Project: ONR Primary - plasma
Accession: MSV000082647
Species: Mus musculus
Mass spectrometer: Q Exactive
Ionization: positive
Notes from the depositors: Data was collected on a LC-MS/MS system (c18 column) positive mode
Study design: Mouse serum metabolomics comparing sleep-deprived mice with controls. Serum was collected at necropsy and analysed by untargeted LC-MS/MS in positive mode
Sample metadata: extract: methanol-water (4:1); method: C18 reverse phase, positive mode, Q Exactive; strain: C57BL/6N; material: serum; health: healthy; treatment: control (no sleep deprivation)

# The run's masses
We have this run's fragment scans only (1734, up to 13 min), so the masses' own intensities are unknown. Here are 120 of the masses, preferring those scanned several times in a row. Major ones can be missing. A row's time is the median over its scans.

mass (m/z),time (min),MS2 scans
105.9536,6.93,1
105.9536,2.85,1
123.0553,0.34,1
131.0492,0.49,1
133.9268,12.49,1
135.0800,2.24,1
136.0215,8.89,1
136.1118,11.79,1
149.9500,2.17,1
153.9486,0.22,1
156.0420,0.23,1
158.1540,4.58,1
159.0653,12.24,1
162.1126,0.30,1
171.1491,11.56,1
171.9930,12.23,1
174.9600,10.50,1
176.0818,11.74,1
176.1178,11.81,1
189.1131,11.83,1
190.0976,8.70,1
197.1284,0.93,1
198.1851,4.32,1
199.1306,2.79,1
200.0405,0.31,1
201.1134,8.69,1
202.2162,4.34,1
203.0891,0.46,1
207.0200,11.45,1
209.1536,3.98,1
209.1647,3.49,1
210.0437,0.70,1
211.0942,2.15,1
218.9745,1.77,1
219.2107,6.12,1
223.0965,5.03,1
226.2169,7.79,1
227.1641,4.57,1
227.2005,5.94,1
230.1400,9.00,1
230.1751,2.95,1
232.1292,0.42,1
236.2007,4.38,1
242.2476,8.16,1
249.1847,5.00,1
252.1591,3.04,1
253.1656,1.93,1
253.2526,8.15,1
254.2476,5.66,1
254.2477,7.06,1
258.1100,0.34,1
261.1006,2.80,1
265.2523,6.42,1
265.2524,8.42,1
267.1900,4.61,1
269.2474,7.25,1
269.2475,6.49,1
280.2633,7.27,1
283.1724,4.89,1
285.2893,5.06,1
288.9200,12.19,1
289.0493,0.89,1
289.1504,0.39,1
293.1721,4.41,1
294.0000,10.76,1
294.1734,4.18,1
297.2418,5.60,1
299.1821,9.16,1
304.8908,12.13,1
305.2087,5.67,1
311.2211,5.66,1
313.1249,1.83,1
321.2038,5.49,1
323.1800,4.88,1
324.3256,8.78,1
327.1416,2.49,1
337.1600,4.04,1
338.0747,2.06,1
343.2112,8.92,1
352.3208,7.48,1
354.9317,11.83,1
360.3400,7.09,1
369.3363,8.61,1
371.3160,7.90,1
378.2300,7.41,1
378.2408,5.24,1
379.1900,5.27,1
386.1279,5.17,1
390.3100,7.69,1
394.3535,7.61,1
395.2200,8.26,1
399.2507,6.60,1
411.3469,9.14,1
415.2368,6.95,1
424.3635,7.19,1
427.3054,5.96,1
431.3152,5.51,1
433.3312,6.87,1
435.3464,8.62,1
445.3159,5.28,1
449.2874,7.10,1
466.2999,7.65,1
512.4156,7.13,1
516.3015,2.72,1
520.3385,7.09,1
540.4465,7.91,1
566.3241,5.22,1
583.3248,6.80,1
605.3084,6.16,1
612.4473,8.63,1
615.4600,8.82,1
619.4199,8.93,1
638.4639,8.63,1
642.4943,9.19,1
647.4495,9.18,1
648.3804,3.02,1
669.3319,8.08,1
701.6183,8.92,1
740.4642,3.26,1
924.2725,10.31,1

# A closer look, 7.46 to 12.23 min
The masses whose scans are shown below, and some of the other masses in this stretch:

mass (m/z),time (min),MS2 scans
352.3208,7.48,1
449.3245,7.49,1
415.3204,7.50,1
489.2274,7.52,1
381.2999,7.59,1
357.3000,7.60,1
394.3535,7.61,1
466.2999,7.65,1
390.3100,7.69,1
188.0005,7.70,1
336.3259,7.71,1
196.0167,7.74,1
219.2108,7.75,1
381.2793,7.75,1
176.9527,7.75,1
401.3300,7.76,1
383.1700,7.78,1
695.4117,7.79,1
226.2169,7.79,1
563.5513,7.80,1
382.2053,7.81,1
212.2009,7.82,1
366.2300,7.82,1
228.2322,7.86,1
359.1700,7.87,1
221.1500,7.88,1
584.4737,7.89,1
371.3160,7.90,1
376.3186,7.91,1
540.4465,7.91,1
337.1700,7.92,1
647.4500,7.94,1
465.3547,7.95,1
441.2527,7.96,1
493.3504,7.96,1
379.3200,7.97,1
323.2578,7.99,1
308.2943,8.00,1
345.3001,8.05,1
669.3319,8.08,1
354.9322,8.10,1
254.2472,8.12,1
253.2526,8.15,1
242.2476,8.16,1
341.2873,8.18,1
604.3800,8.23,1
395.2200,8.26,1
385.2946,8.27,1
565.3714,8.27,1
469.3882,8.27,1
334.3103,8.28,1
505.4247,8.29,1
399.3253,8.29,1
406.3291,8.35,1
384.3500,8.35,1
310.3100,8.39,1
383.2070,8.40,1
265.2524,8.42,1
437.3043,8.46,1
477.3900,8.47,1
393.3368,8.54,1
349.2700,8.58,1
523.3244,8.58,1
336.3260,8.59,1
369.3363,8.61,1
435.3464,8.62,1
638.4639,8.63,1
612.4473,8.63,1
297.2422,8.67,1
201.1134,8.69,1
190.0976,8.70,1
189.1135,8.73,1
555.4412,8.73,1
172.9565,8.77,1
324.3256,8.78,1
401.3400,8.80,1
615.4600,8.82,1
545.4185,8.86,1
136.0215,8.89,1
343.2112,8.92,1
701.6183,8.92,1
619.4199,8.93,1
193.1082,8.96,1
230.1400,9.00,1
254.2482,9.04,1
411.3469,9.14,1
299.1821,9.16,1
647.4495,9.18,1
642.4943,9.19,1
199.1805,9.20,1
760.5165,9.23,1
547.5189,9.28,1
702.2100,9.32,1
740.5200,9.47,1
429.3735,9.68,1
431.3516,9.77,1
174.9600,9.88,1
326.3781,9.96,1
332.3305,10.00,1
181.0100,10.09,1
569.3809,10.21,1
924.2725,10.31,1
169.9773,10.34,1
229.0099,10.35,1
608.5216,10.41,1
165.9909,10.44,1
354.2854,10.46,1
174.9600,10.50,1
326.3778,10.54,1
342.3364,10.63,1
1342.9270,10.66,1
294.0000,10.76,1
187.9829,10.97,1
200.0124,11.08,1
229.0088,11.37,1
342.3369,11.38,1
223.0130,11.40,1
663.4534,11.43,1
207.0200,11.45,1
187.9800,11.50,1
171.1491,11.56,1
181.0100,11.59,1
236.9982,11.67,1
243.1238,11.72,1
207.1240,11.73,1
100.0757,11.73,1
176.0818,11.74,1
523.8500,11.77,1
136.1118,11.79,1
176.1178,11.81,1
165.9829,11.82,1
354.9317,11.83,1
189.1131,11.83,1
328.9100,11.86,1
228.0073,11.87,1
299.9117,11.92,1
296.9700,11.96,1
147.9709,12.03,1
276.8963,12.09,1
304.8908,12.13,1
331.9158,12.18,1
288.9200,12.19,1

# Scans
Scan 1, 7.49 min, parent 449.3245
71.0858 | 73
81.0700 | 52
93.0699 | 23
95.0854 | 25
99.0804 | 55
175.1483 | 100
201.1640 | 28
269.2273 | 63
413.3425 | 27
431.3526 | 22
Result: Small ions: 99.0804 C6H11O+, 95.0854 C7H11+, 93.0699 C7H9+, 81.0700 C6H9+, 71.0858 C5H11+. Candidate ion formulas, none certain: C27H45O5+ 0.21. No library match.

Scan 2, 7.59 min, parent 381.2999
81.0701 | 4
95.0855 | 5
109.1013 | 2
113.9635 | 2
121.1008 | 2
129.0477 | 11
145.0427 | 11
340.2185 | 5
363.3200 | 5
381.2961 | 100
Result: Small ions: 121.1008 C9H13+, 109.1013 C8H13+, 95.0855 C7H11+, 81.0701 C6H9+. Formula: undetermined. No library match.

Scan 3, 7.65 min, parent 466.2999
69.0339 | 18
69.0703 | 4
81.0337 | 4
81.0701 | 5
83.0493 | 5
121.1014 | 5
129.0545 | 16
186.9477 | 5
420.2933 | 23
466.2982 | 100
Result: Small ions: 129.0545 C6H9O3+, 121.1014 C9H13+, 83.0493 C5H7O+, 81.0701 C6H9+, 81.0337 C5H5O+, 69.0703 C5H9+, 69.0339 C4H5O+. Candidate ion formulas, none certain: C26H44NO4S+ 0.14. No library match.

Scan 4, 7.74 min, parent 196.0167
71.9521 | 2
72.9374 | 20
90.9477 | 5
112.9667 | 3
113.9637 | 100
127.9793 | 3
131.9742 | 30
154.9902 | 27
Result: Reads as inorganic or metal-containing ion. Confidence 0.80.

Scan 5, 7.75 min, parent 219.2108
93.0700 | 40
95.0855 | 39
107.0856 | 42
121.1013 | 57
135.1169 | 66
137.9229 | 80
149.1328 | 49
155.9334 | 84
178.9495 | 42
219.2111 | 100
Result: The ion is C16H27+. Confidence 0.99.
Annotated peaks: m/z 219.2111 precursor | m/z 149.1328 C11H17+ | m/z 135.1169 C10H15+ | m/z 121.1013 C9H13+ | m/z 107.0856 C8H11+ | m/z 95.0855 C7H11+ | m/z 93.0700 C7H9+

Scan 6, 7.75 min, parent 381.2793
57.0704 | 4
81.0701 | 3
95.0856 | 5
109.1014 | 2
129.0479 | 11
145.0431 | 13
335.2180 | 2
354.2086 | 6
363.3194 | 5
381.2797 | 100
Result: Small ions: 109.1014 C8H13+, 95.0856 C7H11+, 81.0701 C6H9+, 57.0704 C4H9+. Formula: undetermined. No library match.

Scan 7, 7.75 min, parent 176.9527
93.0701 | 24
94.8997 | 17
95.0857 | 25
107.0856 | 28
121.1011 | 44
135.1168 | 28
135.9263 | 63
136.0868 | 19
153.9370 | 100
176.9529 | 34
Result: Formula: undetermined. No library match.

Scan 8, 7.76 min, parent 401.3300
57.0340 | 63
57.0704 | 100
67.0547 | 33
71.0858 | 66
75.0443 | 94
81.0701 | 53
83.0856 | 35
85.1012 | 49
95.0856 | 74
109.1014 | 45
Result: Small ions: 109.1014 C8H13+, 95.0856 C7H11+, 85.1012 C6H13+, 83.0856 C6H11+, 81.0701 C6H9+, 75.0443 C3H7O2+, 71.0858 C5H11+, 67.0547 C5H7+, 57.0704 C4H9+, 57.0340 C3H5O+. Formula: undetermined. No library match.

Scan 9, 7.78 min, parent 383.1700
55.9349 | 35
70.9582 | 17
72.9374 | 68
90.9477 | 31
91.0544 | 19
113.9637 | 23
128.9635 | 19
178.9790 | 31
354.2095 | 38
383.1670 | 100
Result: Reads as iron adduct ion (FeC13H33N3O6+). This scan alone may not settle the call. Confidence 0.81.

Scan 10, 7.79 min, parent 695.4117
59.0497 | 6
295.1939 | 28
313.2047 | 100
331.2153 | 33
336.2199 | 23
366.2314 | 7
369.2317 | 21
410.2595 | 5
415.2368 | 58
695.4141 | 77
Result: Best ion formula, uncertain: C39H60NaO9+. This ion alone may not settle the call. Much of the strong signal is not assigned to this ion.

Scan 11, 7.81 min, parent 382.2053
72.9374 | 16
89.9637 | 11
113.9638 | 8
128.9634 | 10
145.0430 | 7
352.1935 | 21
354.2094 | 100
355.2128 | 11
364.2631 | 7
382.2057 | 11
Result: Candidate ion formulas, none certain: C20H32NO4S+ 0.21. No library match.

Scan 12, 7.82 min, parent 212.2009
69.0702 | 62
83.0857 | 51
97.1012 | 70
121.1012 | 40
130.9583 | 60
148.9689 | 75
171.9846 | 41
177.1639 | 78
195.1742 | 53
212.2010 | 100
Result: The ion is C13H26NO+. This scan alone may not settle the call. Confidence 0.98.
Annotated peaks: m/z 212.2010 precursor | m/z 195.1742 C13H23O+ | m/z 177.1639 C13H21+ | m/z 97.1012 C7H13+ | m/z 83.0857 C6H11+ | m/z 69.0702 C5H9+

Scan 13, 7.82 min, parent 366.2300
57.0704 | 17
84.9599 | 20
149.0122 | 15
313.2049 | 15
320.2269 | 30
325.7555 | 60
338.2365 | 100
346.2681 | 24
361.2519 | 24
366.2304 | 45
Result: Precursor loses CO to 338.2365. Small ions: 57.0704 C4H9+. Formula: undetermined. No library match.

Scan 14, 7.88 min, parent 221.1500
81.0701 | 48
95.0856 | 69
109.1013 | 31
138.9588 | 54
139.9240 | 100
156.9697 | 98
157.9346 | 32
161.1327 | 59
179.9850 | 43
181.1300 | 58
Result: Small ions: 109.1013 C8H13+, 95.0856 C7H11+, 81.0701 C6H9+. Formula: undetermined. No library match.

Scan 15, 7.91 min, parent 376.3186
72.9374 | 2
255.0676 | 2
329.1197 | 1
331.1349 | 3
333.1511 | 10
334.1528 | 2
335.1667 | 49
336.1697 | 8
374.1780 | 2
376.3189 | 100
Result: The ion is C22H43NNaO2+. This ion alone may not settle the call.

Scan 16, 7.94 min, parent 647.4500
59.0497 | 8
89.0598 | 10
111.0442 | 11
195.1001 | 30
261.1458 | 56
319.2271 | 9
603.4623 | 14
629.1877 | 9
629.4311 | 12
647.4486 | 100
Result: Precursor loses CO2 to 603.4623. Small ions: 111.0442 C6H7O2+, 89.0598 C4H9O2+, 59.0497 C3H7O+. Commonly read as 89.0598 (polyethylene glycol unit), though other structures fit. Candidate ion formulas, none certain: C36H64NaO8+ 0.17. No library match.

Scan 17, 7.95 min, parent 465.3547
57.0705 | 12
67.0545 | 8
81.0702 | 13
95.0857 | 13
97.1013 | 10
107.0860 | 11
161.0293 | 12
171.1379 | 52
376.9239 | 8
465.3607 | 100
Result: Small ions: 171.1379 C10H19O2+, 107.0860 C8H11+, 97.1013 C7H13+, 95.0857 C7H11+, 81.0702 C6H9+, 67.0545 C5H7+, 57.0705 C4H9+. Candidate ion formulas, none certain: C26H50NaO5+ 0.14. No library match.

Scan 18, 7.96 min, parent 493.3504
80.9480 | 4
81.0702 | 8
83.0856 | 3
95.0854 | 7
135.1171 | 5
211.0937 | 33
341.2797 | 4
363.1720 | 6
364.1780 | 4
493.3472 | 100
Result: Small ions: 135.1171 C10H15+, 95.0854 C7H11+, 83.0856 C6H11+, 81.0702 C6H9+. Formula: undetermined. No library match.

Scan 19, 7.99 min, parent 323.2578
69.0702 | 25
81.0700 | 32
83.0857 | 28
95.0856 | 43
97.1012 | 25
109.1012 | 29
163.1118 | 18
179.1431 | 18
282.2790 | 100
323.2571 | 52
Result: The ion is C20H35O3+. Confidence 1.00.
Annotated peaks: m/z 323.2571 precursor | m/z 179.1431 C12H19O+ | m/z 163.1118 C11H15O+ | m/z 109.1012 C8H13+ | m/z 97.1012 C7H13+ | m/z 95.0856 C7H11+ | m/z 83.0857 C6H11+ | m/z 81.0700 C6H9+ | m/z 69.0702 C5H9+

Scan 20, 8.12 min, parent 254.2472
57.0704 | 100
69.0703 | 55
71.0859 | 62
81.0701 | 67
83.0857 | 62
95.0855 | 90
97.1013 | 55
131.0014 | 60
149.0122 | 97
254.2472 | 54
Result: The ion is C16H32NO+. This scan alone may not settle the call. Confidence 0.91.
Annotated peaks: m/z 254.2472 precursor | m/z 97.1013 C7H13+ | m/z 95.0855 C7H11+ | m/z 83.0857 C6H11+ | m/z 81.0701 C6H9+ | m/z 71.0859 C5H11+ | m/z 69.0703 C5H9+ | m/z 57.0704 C4H9+

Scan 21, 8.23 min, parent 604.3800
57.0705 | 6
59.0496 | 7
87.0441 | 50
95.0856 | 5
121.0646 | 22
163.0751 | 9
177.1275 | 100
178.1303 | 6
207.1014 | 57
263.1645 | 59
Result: Small ions: 121.0646 C8H9O+, 95.0856 C7H11+, 87.0441 C4H7O2+, 59.0496 C3H7O+, 57.0705 C4H9+. Candidate ion formulas, none certain: C29H54N3O10+ 0.16. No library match.

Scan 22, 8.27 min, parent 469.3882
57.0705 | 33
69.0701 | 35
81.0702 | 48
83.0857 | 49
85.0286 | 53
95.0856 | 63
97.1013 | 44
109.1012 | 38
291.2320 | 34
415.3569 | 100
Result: Precursor loses 3 H2O to 415.3569. Candidate ion formulas, none certain: C28H53O5+ 0.89. The first would be C28H52O5 as [M+H]+. If C28H53O5+: fragment formulas: 415.3569 C28H47O2+, 109.1012 C8H13+, 97.1013 C7H13+, 95.0856 C7H11+, 85.0286 C4H5O2+, 83.0857 C6H11+, 81.0702 C6H9+, 69.0701 C5H9+, 57.0705 C4H9+. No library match.

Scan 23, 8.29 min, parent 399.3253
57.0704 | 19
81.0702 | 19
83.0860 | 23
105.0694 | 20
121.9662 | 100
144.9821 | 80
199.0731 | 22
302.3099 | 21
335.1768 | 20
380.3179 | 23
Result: The ion is C27H43O2+. This scan alone may not settle the call.

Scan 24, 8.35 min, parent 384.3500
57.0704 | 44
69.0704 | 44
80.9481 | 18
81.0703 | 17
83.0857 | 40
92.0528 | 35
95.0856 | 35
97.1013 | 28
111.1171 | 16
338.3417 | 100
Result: Small ions: 111.1171 C8H15+, 97.1013 C7H13+, 95.0856 C7H11+, 83.0857 C6H11+, 81.0703 C6H9+, 69.0704 C5H9+, 57.0704 C4H9+. Formula: undetermined. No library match.

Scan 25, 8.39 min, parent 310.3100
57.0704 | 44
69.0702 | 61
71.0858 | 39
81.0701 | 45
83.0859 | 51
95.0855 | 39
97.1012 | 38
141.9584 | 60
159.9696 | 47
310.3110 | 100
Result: Best ion formula, uncertain: C20H40NO+. Confidence 0.79.
Annotated peaks: m/z 310.3110 precursor | m/z 97.1012 C7H13+ | m/z 95.0855 C7H11+ | m/z 83.0859 C6H11+ | m/z 81.0701 C6H9+ | m/z 71.0858 C5H11+ | m/z 69.0702 C5H9+ | m/z 57.0704 C4H9+

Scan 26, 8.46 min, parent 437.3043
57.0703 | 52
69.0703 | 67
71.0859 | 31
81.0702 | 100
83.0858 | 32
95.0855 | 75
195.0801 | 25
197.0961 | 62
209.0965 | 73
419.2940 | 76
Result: Best ion formula, uncertain: C29H41O3+. This spectrum alone may not be enough to confirm it. Confidence 0.56.
Annotated peaks: m/z 419.2940 C29H39O2+ | m/z 209.0965 C15H13O+ | m/z 197.0961 C14H13O+ | m/z 195.0801 C14H11O+ | m/z 95.0855 C7H11+ | m/z 83.0858 C6H11+ | m/z 81.0702 C6H9+ | m/z 71.0859 C5H11+ | m/z 69.0703 C5H9+ | m/z 57.0703 C4H9+

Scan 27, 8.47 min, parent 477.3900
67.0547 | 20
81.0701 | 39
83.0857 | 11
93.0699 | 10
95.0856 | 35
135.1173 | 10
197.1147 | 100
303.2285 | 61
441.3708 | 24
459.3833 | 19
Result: Small ions: 135.1173 C10H15+, 95.0856 C7H11+, 93.0699 C7H9+, 83.0857 C6H11+, 81.0701 C6H9+, 67.0547 C5H7+. Formula: undetermined. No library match.

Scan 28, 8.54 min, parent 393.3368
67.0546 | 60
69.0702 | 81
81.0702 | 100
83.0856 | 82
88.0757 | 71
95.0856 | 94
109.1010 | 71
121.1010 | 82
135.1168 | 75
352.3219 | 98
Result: Tentatively the lipid MG 22:2 (C25H46O4, [M+H-H2O]+). Confidence 0.87.
Annotated peaks: m/z 135.1168 C10H15+ | m/z 121.1010 C9H13+ | m/z 109.1010 C8H13+ | m/z 95.0856 C7H11+ | m/z 83.0856 C6H11+ | m/z 81.0702 C6H9+ | m/z 69.0702 C5H9+ | m/z 67.0546 C5H7+

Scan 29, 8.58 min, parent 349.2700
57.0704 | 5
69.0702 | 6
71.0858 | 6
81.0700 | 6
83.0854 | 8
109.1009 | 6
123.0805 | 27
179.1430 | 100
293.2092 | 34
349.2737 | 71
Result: Small ions: 123.0805 C8H11O+, 109.1009 C8H13+, 83.0854 C6H11+, 81.0700 C6H9+, 71.0858 C5H11+, 69.0702 C5H9+, 57.0704 C4H9+. Formula: undetermined. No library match.

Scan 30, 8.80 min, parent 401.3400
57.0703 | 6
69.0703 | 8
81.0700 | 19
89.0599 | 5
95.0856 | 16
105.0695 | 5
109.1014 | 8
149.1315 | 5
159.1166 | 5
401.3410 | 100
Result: [M+H]+ of C27H44O2; a weak lead is 7-Oxocholesterol, CC(C)CCCC(C)C1CCC2C3C(=O)C=C4CC(O)CCC4(C)C3CCC12C or something close to it. Confidence 0.60. Class: Steroids and steroid derivatives.
Annotated peaks: m/z 401.3410 precursor | m/z 159.1166 C12H15+ | m/z 109.1014 C8H13+ | m/z 105.0695 C8H9+ | m/z 95.0856 C7H11+ | m/z 81.0700 C6H9+ | m/z 69.0703 C5H9+ | m/z 57.0703 C4H9+

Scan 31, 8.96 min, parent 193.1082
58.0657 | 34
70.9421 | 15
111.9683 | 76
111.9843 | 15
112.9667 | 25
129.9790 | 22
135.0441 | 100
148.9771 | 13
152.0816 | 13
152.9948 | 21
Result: Best ion formula, uncertain: C9H13N4O+. This ion alone may not settle the call. Much of the strong signal is not assigned to this ion.

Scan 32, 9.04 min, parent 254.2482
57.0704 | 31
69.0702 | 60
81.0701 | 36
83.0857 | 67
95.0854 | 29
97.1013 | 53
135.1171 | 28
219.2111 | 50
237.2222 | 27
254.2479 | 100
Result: Likely formula C16H31NO ([M+H]+, ion C16H32NO+). Confidence 0.75. Class: Fatty Acyls.
Annotated peaks: m/z 254.2479 precursor | m/z 237.2222 C16H29O+ | m/z 219.2111 C16H27+ | m/z 135.1171 C10H15+ | m/z 97.1013 C7H13+ | m/z 95.0854 C7H11+ | m/z 83.0857 C6H11+ | m/z 81.0701 C6H9+ | m/z 69.0702 C5H9+ | m/z 57.0704 C4H9+

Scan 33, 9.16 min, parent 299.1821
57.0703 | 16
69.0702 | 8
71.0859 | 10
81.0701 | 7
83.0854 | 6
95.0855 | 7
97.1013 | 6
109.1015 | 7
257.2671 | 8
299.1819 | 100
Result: Small ions: 109.1015 C8H13+, 97.1013 C7H13+, 95.0855 C7H11+, 83.0854 C6H11+, 81.0701 C6H9+, 71.0859 C5H11+, 69.0702 C5H9+, 57.0703 C4H9+. Formula: undetermined. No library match.

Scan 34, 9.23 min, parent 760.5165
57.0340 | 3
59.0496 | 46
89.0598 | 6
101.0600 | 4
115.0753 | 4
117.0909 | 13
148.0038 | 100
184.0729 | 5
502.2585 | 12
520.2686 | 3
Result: Small ions: 117.0909 C6H13O2+, 89.0598 C4H9O2+, 59.0496 C3H7O+. Formula: undetermined. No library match.

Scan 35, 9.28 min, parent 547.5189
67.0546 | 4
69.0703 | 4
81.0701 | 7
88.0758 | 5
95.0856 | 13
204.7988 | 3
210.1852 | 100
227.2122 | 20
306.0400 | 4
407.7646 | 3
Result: Best ion formula, uncertain: C35H67N2O2+. This scan alone may not settle the call. Confidence 0.72.
Annotated peaks: m/z 227.2122 C13H27N2O+ | m/z 210.1852 C13H24NO+ | m/z 95.0856 C7H11+ | m/z 88.0758 C4H10NO+ | m/z 81.0701 C6H9+

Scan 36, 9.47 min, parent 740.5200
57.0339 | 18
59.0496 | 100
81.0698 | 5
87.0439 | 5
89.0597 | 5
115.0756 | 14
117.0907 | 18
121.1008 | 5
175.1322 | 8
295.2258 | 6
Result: Small ions: 121.1008 C9H13+, 115.0756 C6H11O2+, 89.0597 C4H9O2+, 81.0698 C6H9+, 59.0496 C3H7O+, 57.0339 C3H5O+. Candidate ion formulas, none certain: C39H76NNaO8P+ 0.21. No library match.

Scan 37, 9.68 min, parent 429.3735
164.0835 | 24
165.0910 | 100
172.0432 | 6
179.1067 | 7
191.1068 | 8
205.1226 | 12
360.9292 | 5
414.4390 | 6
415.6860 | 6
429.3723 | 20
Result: Best ion formula, uncertain: C29H49O2+. Confidence 0.88.
Annotated peaks: m/z 429.3723 precursor | m/z 205.1226 C13H17O2+ | m/z 191.1068 C12H15O2+ | m/z 179.1067 C11H15O2+ | m/z 165.0910 C10H13O2+ | m/z 164.0835 C10H12O2+•

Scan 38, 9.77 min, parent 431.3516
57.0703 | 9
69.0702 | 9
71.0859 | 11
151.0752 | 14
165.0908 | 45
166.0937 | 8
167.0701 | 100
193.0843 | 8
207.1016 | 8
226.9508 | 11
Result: Best ion formula, uncertain: C28H47O3+. Confidence 0.68.
Possible structures for C28H46O3 [M+H]+ (probability): 24% CC(=CCC1=C(O)C(C)=C(C)C(=O)C1=O)CCCC(C)CCCC(C)CCCC(C)C | 16% CC1=C(C)C2=C(CCC(C)(CCCC(C)CCCC(C)CCCC(C)C)O2)C(=O)C1=O | 4% COC1=C(CC=C(C)CCCC(C)CCCC(C)CCCC(C)C)C(=O)C(C)=CC1=O | 56% none of these
Annotated peaks: m/z 207.1016 C12H15O3+ | m/z 167.0701 C9H11O3+ | m/z 165.0908 C10H13O2+ | m/z 151.0752 C9H11O2+ | m/z 71.0859 C5H11+ | m/z 69.0702 C5H9+ | m/z 57.0703 C4H9+

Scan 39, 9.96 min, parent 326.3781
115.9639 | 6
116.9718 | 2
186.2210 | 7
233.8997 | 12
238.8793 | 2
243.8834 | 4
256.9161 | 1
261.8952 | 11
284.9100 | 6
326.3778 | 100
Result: Best ion formula, uncertain: C22H48N+.

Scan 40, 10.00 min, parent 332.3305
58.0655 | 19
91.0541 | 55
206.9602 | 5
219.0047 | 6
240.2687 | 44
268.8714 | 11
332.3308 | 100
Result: [M]+ of C23H42N; a weak lead is Benzyl-dimethyl-tetradecylammonium, CCCCCCCCCCCCCC[N+](C)(C)Cc1ccccc1 or something close to it. Confidence 0.52. Class: Benzene and substituted derivatives.
Annotated peaks: m/z 332.3308 precursor | m/z 240.2687 C16H34N+ | m/z 91.0541 C7H7+ | m/z 58.0655 C3H8N+

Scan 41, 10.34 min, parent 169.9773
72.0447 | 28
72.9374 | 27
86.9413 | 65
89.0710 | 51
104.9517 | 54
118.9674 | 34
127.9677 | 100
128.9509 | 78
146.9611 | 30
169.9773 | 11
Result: Reads as inorganic or metal-containing ion. Confidence 0.80.

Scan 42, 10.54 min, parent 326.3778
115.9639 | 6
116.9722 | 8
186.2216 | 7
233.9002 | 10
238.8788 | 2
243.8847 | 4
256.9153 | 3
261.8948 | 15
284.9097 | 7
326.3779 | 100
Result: Best ion formula, uncertain: C22H48N+.

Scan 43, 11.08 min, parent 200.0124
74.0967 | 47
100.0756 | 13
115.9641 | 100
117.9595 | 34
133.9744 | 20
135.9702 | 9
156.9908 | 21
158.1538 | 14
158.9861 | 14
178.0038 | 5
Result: Reads as inorganic or metal-containing ion. Confidence 0.80.

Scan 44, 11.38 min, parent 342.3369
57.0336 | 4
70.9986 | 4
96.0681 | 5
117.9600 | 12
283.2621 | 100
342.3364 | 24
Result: The ion is C21H44NO2+.

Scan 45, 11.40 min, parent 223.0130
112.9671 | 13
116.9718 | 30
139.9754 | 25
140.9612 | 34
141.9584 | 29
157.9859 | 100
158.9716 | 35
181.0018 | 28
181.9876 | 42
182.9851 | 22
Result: Reads as inorganic or metal-containing ion. Confidence 0.80.

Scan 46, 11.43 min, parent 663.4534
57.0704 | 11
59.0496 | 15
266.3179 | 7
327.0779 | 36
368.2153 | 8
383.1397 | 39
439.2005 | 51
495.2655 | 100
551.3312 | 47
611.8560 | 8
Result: [M+H]+ of C42H63O4P; probably Tris(2,4-di-tert-butylphenyl)phosphate, CC(C)(C)c1ccc(OP(=O)(Oc2ccc(C(C)(C)C)cc2C(C)(C)C)Oc2ccc(C(C)(C)C)cc2C(C)(C)C)c(C(C)(C)C)c1 or a near isomer. Confidence 0.80. Class: Organic phosphoric acids and derivatives.
Possible structures for C42H63O4P [M+H]+ (probability): 41% Tris(2,4-di-tert-butylphenyl)phosphate, CC(C)(C)c1ccc(OP(=O)(Oc2ccc(C(C)(C)C)cc2C(C)(C)C)Oc2ccc(C(C)(C)C)cc2C(C)(C)C)c(C(C)(C)C)c1 | 3% tris(3,5-ditert-butylphenyl) phosphate, CC(C)(C)c1cc(OP(=O)(Oc2cc(C(C)(C)C)cc(C(C)(C)C)c2)Oc2cc(C(C)(C)C)cc(C(C)(C)C)c2)cc(C(C)(C)C)c1 | 56% none of these
Annotated peaks: m/z 495.2655 C30H40O4P+ | m/z 383.1397 C22H24O4P+ | m/z 327.0779 C18H16O4P+ | m/z 59.0496 C3H7O+ | m/z 57.0704 C4H9+

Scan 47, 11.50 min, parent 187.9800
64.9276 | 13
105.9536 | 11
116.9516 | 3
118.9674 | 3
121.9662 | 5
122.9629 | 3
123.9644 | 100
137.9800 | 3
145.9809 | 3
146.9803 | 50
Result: Reads as inorganic or metal-containing ion. Confidence 0.80.

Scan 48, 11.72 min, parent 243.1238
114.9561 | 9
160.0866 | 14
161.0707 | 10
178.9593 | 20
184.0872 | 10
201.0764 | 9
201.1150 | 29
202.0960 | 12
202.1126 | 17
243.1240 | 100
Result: Best ion formula, uncertain: C13H15N4O+.

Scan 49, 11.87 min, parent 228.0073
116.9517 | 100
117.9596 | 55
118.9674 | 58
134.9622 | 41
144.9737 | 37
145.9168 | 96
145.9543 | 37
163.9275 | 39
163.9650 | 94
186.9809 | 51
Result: Reads as inorganic or metal-containing ion. Confidence 0.80.

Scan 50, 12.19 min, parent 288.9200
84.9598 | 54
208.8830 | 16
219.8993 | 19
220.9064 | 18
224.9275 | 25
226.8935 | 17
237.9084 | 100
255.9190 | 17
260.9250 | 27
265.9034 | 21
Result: Reads as inorganic or metal-containing ion. Confidence 0.80.

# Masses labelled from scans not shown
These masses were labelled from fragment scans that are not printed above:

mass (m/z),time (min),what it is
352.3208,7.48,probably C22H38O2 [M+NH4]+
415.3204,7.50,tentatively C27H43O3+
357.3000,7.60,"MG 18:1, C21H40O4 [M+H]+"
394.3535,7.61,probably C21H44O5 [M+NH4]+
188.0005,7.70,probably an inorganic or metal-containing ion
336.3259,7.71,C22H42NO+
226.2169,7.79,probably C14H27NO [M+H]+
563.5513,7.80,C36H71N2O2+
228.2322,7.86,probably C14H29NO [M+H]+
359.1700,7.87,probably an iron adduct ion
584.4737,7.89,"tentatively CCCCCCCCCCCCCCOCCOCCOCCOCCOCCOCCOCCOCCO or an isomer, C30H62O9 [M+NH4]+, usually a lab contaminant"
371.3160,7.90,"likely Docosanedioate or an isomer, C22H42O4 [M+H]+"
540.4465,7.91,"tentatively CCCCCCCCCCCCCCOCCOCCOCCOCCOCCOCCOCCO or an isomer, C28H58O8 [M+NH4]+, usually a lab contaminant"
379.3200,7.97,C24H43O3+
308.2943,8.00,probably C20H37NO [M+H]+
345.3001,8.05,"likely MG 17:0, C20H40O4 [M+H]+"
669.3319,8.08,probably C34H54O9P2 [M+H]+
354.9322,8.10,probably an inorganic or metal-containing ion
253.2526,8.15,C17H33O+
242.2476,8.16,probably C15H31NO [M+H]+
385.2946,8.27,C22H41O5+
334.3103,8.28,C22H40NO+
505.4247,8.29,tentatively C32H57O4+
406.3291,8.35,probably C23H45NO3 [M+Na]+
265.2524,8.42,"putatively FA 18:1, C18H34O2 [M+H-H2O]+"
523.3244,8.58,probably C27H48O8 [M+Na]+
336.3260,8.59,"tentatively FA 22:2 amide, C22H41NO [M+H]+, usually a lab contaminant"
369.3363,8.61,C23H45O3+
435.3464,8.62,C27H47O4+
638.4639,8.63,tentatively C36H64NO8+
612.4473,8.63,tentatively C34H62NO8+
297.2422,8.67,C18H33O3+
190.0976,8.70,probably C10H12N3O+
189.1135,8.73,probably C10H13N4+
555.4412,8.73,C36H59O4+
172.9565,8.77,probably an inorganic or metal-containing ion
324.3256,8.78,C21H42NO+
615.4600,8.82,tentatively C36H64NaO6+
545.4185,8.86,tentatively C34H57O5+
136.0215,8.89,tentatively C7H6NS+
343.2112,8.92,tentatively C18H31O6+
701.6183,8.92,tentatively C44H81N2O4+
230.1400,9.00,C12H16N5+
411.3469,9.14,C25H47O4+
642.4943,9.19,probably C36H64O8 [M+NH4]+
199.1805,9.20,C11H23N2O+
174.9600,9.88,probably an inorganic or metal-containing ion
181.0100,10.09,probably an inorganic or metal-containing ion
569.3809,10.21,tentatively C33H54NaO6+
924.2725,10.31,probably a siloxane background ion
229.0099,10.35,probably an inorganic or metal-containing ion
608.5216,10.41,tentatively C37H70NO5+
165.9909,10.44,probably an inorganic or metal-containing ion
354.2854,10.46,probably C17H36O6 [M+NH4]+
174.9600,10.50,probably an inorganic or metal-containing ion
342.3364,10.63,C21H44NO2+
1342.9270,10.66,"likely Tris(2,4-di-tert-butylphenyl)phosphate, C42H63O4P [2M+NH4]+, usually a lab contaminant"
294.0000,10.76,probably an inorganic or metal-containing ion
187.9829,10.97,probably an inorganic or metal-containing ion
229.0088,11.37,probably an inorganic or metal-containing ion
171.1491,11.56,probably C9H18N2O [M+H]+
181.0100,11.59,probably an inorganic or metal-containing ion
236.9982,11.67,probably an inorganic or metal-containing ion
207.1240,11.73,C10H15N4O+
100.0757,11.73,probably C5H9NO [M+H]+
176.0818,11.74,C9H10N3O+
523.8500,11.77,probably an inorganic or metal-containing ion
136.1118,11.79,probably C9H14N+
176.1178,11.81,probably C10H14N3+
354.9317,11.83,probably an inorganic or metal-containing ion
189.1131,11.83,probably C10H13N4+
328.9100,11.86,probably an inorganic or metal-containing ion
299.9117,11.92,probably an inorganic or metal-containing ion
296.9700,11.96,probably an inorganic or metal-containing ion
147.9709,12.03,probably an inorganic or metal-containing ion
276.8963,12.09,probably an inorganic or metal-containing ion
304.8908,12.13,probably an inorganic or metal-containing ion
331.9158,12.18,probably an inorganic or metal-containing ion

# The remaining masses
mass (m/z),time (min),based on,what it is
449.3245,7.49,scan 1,no label
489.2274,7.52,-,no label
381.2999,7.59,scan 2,no label
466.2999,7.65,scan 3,no label
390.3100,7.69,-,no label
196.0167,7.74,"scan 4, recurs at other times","probably an inorganic or metal-containing ion (perhaps background, or a peak's tail)"
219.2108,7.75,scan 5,C16H27+
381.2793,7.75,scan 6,no label
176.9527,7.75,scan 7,no label
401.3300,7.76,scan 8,no label
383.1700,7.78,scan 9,probably an iron adduct ion
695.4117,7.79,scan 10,tentatively C39H60NaO9+ (the spectrum may be mixed)
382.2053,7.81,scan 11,no label
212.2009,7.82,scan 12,probably C13H26NO+
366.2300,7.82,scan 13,no label
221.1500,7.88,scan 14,no label
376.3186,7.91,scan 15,probably C22H43NNaO2+
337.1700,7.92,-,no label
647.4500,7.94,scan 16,no label
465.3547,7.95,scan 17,no label
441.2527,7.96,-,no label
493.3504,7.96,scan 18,no label
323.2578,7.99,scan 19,C20H35O3+
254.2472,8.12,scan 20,probably C16H32NO+
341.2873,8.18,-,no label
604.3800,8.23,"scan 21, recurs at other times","no label (perhaps background, or a peak's tail)"
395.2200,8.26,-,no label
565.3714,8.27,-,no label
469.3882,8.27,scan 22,no label
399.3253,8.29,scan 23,probably C27H43O2+
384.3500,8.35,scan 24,no label
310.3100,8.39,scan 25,tentatively C20H40NO+
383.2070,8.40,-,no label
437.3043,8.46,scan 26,tentatively C29H41O3+
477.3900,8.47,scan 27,no label
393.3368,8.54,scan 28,"tentatively MG 22:2, C25H46O4 [M+H-H2O]+"
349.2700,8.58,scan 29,no label
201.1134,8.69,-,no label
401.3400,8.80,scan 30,"tentatively 7-Oxocholesterol or an isomer, C27H44O2 [M+H]+"
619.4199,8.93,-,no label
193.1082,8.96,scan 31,tentatively C9H13N4O+ (the spectrum may be mixed)
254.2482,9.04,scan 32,probably C16H31NO [M+H]+
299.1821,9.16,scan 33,no label
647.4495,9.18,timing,probably [M+Na]+ of the molecule that gives 642.4943 (C36H64O8)
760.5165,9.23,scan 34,no label
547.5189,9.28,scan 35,tentatively C35H67N2O2+
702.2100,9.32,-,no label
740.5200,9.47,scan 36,no label
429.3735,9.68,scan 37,tentatively C29H49O2+
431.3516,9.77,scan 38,tentatively C28H47O3+
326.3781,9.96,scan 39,tentatively C22H48N+
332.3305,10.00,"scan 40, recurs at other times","tentatively Benzyl-dimethyl-tetradecylammonium or an isomer, C23H42N [M]+, usually a lab contaminant (perhaps background, or a peak's tail)"
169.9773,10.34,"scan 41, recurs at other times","probably an inorganic or metal-containing ion (perhaps background, or a peak's tail)"
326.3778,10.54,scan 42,tentatively C22H48N+
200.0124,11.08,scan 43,probably an inorganic or metal-containing ion
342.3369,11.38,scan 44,probably C21H44NO2+
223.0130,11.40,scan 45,probably an inorganic or metal-containing ion
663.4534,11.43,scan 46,"likely Tris(2,4-di-tert-butylphenyl)phosphate or an isomer, C42H63O4P [M+H]+, usually a lab contaminant"
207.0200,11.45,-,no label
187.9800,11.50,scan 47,probably an inorganic or metal-containing ion
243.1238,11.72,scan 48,tentatively C13H15N4O+
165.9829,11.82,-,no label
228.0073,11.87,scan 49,probably an inorganic or metal-containing ion
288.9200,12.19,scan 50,probably an inorganic or metal-containing ion

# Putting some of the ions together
- At 9.19 min, 2 masses probably come from one molecule, C36H64O8: 642.4943 [M+NH4]+ and 647.4495 [M+Na]+.